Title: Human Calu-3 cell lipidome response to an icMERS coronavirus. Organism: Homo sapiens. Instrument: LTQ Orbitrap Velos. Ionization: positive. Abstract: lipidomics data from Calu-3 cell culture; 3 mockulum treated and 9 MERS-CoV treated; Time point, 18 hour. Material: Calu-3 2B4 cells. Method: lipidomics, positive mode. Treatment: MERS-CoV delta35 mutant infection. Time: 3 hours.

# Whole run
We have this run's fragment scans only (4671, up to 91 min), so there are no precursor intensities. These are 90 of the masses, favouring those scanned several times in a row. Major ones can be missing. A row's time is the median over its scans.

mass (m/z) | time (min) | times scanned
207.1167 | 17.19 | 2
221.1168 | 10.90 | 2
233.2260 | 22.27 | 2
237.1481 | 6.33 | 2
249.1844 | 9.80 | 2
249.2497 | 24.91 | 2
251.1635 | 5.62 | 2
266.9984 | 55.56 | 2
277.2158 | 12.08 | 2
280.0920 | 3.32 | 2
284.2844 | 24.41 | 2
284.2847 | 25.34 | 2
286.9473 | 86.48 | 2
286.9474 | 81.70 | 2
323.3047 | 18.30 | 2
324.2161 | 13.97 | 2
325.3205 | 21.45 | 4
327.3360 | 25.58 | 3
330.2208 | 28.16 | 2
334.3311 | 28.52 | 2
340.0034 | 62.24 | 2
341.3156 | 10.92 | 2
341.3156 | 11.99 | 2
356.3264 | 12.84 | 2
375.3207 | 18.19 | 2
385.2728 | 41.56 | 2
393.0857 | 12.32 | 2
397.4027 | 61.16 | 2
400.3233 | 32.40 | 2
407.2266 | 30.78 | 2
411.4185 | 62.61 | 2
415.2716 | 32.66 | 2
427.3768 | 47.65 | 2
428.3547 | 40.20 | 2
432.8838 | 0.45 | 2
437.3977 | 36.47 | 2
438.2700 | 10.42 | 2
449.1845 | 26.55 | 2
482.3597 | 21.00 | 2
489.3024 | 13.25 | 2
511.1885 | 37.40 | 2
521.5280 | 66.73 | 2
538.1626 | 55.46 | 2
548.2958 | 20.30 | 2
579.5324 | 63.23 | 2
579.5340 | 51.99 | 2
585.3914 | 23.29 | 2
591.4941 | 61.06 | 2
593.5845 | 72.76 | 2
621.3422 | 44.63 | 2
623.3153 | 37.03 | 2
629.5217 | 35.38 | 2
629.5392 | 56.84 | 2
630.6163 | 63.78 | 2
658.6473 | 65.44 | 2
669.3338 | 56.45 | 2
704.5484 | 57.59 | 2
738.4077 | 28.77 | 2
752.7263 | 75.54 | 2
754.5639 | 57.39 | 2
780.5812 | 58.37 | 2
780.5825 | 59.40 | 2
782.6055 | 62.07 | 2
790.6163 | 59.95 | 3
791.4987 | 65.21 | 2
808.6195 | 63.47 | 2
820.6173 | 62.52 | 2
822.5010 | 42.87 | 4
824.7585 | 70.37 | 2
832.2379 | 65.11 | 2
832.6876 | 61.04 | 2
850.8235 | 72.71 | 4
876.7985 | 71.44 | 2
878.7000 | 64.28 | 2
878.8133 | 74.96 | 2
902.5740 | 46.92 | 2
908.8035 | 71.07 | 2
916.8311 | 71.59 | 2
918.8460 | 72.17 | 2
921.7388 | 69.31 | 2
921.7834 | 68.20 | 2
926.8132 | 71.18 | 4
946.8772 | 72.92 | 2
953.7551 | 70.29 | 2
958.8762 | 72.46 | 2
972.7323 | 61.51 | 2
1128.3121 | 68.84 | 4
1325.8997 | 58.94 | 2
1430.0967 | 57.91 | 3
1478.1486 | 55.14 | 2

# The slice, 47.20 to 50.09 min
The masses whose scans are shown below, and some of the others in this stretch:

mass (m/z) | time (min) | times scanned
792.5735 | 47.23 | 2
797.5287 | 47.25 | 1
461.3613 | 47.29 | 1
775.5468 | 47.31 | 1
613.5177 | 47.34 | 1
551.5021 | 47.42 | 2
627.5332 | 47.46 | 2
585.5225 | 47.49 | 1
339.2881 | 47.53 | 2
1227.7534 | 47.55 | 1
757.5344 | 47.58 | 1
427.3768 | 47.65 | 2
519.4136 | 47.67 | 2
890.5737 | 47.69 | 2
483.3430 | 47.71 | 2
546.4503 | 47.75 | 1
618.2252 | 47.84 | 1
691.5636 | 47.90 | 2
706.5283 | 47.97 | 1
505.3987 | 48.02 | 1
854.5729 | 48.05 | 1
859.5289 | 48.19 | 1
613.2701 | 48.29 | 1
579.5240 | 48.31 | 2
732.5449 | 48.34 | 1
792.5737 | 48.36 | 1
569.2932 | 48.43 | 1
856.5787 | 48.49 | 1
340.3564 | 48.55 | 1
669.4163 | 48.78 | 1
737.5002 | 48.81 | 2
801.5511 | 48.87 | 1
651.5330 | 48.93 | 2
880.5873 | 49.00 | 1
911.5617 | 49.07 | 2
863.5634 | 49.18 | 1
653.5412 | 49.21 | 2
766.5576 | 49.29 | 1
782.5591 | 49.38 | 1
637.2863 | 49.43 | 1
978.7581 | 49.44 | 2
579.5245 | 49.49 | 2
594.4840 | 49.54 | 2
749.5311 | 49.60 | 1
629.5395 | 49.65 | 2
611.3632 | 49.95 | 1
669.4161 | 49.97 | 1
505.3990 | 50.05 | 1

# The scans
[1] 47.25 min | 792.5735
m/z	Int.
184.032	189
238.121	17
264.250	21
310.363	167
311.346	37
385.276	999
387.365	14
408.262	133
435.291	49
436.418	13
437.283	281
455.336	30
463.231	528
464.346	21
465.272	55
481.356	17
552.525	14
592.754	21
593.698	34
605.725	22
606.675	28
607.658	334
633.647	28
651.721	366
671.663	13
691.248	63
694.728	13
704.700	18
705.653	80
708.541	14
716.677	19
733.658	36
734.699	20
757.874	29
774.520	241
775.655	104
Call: Ion formula probably C42H83NO10P+.

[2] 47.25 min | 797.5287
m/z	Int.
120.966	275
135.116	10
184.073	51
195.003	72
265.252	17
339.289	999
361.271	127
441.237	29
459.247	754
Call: Ion formula probably C42H79NaO10P+.
Fragment ions: m/z 195.003 C3H9NaO6P+; m/z 339.289 C21H39O3+; m/z 361.271 C21H38NaO3+; m/z 459.247 C21H41NaO7P+

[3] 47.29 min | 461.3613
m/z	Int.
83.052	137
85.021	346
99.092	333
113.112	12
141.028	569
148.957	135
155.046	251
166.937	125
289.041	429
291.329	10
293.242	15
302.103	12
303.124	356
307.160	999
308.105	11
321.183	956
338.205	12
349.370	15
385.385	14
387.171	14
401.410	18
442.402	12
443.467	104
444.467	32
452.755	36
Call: Ion formula probably C29H49O4+. This scan alone may not settle the call. Much of the strong signal is not assigned to this ion.

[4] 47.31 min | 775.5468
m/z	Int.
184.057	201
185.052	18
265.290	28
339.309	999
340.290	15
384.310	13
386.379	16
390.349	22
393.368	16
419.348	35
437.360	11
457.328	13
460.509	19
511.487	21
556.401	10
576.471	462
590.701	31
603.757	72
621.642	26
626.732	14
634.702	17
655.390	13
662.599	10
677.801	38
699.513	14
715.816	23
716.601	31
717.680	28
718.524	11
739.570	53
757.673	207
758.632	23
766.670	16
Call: Ion formula probably C42H80O10P+. This scan alone may not settle the call. Much of the strong signal is not assigned to this ion.

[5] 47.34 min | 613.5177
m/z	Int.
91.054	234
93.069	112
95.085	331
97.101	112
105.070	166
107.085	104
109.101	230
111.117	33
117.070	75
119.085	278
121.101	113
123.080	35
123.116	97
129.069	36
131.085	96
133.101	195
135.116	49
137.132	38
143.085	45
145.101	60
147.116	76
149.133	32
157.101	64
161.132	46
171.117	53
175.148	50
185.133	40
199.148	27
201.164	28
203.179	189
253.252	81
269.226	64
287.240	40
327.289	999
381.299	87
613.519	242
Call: Ion formula probably C40H69O4+.
Fragment ions: m/z 91.054 C7H7+; m/z 93.069 C7H9+; m/z 95.085 C7H11+; m/z 97.101 C7H13+; m/z 105.070 C8H9+; m/z 107.085 C8H11+; m/z 109.101 C8H13+; m/z 117.070 C9H9+; m/z 119.085 C9H11+; m/z 121.101 C9H13+; m/z 123.116 C9H15+; m/z 131.085 C10H11+; m/z 133.101 C10H13+; m/z 135.116 C10H15+; m/z 143.085 C11H11+; m/z 145.101 C11H13+; m/z 147.116 C11H15+; m/z 157.101 C12H13+; m/z 161.132 C12H17+; m/z 171.117 C13H15+; m/z 175.148 C13H19+; m/z 203.179 C15H23+; m/z 253.252 C17H33O+; m/z 269.226 C20H29+; m/z 327.289 C20H39O3+; m/z 381.299 C23H41O4+; m/z 613.519 C40H69O4+ (precursor)

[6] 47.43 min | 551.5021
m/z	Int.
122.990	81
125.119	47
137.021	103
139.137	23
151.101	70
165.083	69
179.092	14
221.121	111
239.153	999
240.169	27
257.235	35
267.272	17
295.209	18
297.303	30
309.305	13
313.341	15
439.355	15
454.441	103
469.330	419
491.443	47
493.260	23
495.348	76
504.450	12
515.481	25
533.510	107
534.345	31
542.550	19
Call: Composition C35H67O4+; not identified further. This scan alone may not settle the call. Much of the strong signal is not assigned to this ion.

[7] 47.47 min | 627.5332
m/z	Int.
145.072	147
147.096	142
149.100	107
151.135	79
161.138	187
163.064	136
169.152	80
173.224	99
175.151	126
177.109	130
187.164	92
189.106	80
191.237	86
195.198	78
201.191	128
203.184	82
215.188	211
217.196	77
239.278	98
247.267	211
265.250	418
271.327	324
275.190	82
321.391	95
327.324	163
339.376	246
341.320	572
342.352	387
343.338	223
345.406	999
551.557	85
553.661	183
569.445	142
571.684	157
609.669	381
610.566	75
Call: Ion formula probably C41H71O4+. Much of the strong signal is not assigned to this ion.

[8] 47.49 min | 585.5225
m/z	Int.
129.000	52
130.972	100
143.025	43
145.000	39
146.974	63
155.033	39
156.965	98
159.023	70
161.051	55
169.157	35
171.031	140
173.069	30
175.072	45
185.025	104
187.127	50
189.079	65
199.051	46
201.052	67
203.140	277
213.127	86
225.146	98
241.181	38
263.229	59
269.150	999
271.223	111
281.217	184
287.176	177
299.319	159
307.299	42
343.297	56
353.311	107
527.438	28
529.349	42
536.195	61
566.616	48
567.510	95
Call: Ion formula probably C39H69O3+. This scan alone may not settle the call. Much of the strong signal is not assigned to this ion.

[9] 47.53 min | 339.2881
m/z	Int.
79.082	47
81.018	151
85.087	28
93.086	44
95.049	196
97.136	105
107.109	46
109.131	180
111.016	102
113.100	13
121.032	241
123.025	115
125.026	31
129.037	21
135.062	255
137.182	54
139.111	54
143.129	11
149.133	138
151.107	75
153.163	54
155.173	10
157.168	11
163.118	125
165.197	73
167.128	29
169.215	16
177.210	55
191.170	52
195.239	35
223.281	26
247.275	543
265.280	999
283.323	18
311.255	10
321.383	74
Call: Composition C21H39O3+; not identified further. This scan alone may not settle the call. Much of the strong signal is not assigned to this ion.

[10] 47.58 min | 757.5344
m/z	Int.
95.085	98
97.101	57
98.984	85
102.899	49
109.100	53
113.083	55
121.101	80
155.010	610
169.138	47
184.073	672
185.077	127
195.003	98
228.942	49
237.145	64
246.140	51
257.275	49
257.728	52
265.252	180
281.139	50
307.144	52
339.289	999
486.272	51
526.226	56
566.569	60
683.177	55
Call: Low-mass fragments fit 121.101 C9H13+, 109.100 C8H13+, 97.101 C7H13+.

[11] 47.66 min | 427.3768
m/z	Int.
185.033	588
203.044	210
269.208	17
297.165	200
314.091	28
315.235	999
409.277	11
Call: Composition C26H51O4+; not identified further. This scan alone may not settle the call. Much of the strong signal is not assigned to this ion.

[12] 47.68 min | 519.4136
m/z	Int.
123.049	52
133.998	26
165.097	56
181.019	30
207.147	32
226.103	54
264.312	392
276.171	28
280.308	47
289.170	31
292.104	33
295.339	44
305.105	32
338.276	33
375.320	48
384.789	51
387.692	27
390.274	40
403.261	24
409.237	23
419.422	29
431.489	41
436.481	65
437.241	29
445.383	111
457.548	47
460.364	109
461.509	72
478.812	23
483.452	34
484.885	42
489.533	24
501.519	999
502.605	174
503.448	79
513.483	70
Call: Ion formula probably C31H55N2O4+. This scan alone may not settle the call. Much of the strong signal is not assigned to this ion.

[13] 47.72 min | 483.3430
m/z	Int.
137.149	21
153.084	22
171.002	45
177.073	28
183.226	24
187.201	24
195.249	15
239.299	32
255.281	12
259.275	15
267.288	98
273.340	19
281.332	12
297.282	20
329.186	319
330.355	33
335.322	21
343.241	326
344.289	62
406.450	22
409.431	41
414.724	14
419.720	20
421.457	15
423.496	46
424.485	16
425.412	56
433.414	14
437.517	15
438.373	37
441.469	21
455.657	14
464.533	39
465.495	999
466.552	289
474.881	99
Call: Composition C29H48NaO4+; not identified further. This scan alone may not settle the call.

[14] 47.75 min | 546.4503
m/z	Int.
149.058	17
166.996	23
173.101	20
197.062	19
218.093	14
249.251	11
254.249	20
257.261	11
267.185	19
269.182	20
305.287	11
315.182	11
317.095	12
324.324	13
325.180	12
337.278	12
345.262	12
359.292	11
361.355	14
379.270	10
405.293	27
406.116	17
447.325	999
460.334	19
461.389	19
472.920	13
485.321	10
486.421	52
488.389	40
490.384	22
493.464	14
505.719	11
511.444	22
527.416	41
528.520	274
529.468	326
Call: Ion formula probably C34H60NO4+. This scan alone may not settle the call. Much of the strong signal is not assigned to this ion.

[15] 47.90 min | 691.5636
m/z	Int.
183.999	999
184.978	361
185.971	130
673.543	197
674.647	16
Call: Reads as inorganic or metal-containing ion. This scan alone may not settle the call. Confidence 0.78.

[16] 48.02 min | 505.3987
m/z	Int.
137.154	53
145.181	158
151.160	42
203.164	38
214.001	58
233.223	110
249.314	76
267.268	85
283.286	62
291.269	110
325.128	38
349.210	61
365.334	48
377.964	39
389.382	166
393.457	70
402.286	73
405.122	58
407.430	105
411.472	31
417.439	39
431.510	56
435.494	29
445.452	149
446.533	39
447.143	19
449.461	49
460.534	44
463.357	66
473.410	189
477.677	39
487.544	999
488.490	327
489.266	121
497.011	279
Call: Ion formula probably C30H53N2O4+. This scan alone may not settle the call. Much of the strong signal is not assigned to this ion.

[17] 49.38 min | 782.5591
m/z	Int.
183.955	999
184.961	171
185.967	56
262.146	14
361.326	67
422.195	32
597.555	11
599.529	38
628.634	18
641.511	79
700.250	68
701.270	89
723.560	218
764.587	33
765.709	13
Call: Ion formula probably C44H79NO8P+. What was isolated is the M+2 isotope of that ion. Confidence 0.64.

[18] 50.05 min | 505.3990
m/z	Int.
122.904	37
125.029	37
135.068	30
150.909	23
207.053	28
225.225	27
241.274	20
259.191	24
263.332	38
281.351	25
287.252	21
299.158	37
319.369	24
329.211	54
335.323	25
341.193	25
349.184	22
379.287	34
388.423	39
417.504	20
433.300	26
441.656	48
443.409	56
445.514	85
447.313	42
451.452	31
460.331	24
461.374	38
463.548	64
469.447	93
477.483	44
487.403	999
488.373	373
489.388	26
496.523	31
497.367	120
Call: Ion formula probably C30H53N2O4+. Much of the strong signal is not assigned to this ion.

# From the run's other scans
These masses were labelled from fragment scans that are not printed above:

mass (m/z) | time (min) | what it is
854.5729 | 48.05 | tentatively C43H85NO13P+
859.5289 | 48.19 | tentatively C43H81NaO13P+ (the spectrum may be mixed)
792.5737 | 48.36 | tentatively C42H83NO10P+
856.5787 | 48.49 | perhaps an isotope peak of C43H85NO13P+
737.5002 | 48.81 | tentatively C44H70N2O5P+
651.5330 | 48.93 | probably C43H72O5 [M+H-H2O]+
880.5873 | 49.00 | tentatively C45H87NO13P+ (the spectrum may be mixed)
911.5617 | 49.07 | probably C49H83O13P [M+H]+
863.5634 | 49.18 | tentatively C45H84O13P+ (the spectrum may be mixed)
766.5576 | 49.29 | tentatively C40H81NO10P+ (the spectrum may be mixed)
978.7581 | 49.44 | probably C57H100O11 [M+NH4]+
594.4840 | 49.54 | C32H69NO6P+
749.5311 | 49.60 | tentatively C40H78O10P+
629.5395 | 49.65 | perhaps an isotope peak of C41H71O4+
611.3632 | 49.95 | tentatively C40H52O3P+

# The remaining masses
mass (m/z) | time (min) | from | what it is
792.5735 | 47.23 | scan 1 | tentatively C42H83NO10P+
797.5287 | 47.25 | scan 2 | tentatively C42H79NaO10P+
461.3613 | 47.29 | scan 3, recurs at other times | tentatively C29H49O4+ (the spectrum may be mixed) (perhaps background, or a peak's tail)
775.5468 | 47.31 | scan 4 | tentatively C42H80O10P+ (the spectrum may be mixed)
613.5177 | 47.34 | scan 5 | tentatively C40H69O4+
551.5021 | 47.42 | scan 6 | probably C35H67O4+ (the spectrum may be mixed)
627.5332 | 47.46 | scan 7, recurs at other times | tentatively C41H71O4+ (the spectrum may be mixed) (perhaps background, or a peak's tail)
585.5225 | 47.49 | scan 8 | tentatively C39H69O3+ (the spectrum may be mixed)
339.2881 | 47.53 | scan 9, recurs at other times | probably C21H39O3+ (the spectrum may be mixed) (perhaps background, or a peak's tail)
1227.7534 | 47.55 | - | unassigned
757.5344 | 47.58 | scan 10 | unassigned
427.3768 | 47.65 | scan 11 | probably C26H51O4+ (the spectrum may be mixed)
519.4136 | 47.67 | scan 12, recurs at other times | tentatively C31H55N2O4+ (the spectrum may be mixed) (perhaps background, or a peak's tail)
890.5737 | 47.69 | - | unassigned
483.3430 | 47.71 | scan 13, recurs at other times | probably C29H48NaO4+ (perhaps background, or a peak's tail)
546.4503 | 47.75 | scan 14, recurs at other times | tentatively C34H60NO4+ (the spectrum may be mixed) (perhaps background, or a peak's tail)
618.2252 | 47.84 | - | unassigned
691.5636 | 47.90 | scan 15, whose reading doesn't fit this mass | unassigned
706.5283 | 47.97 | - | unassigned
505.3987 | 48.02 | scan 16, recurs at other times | tentatively C30H53N2O4+ (the spectrum may be mixed) (perhaps background, or a peak's tail)
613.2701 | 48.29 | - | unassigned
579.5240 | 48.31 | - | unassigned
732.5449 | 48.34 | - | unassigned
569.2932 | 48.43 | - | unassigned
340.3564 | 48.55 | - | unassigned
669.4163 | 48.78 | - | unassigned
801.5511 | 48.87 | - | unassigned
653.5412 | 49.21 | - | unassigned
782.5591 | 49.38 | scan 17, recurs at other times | perhaps an isotope peak of C44H79NO8P+ (perhaps background, or a peak's tail)
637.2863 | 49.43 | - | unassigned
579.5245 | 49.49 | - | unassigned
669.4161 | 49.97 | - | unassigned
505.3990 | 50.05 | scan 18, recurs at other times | tentatively C30H53N2O4+ (the spectrum may be mixed) (perhaps background, or a peak's tail)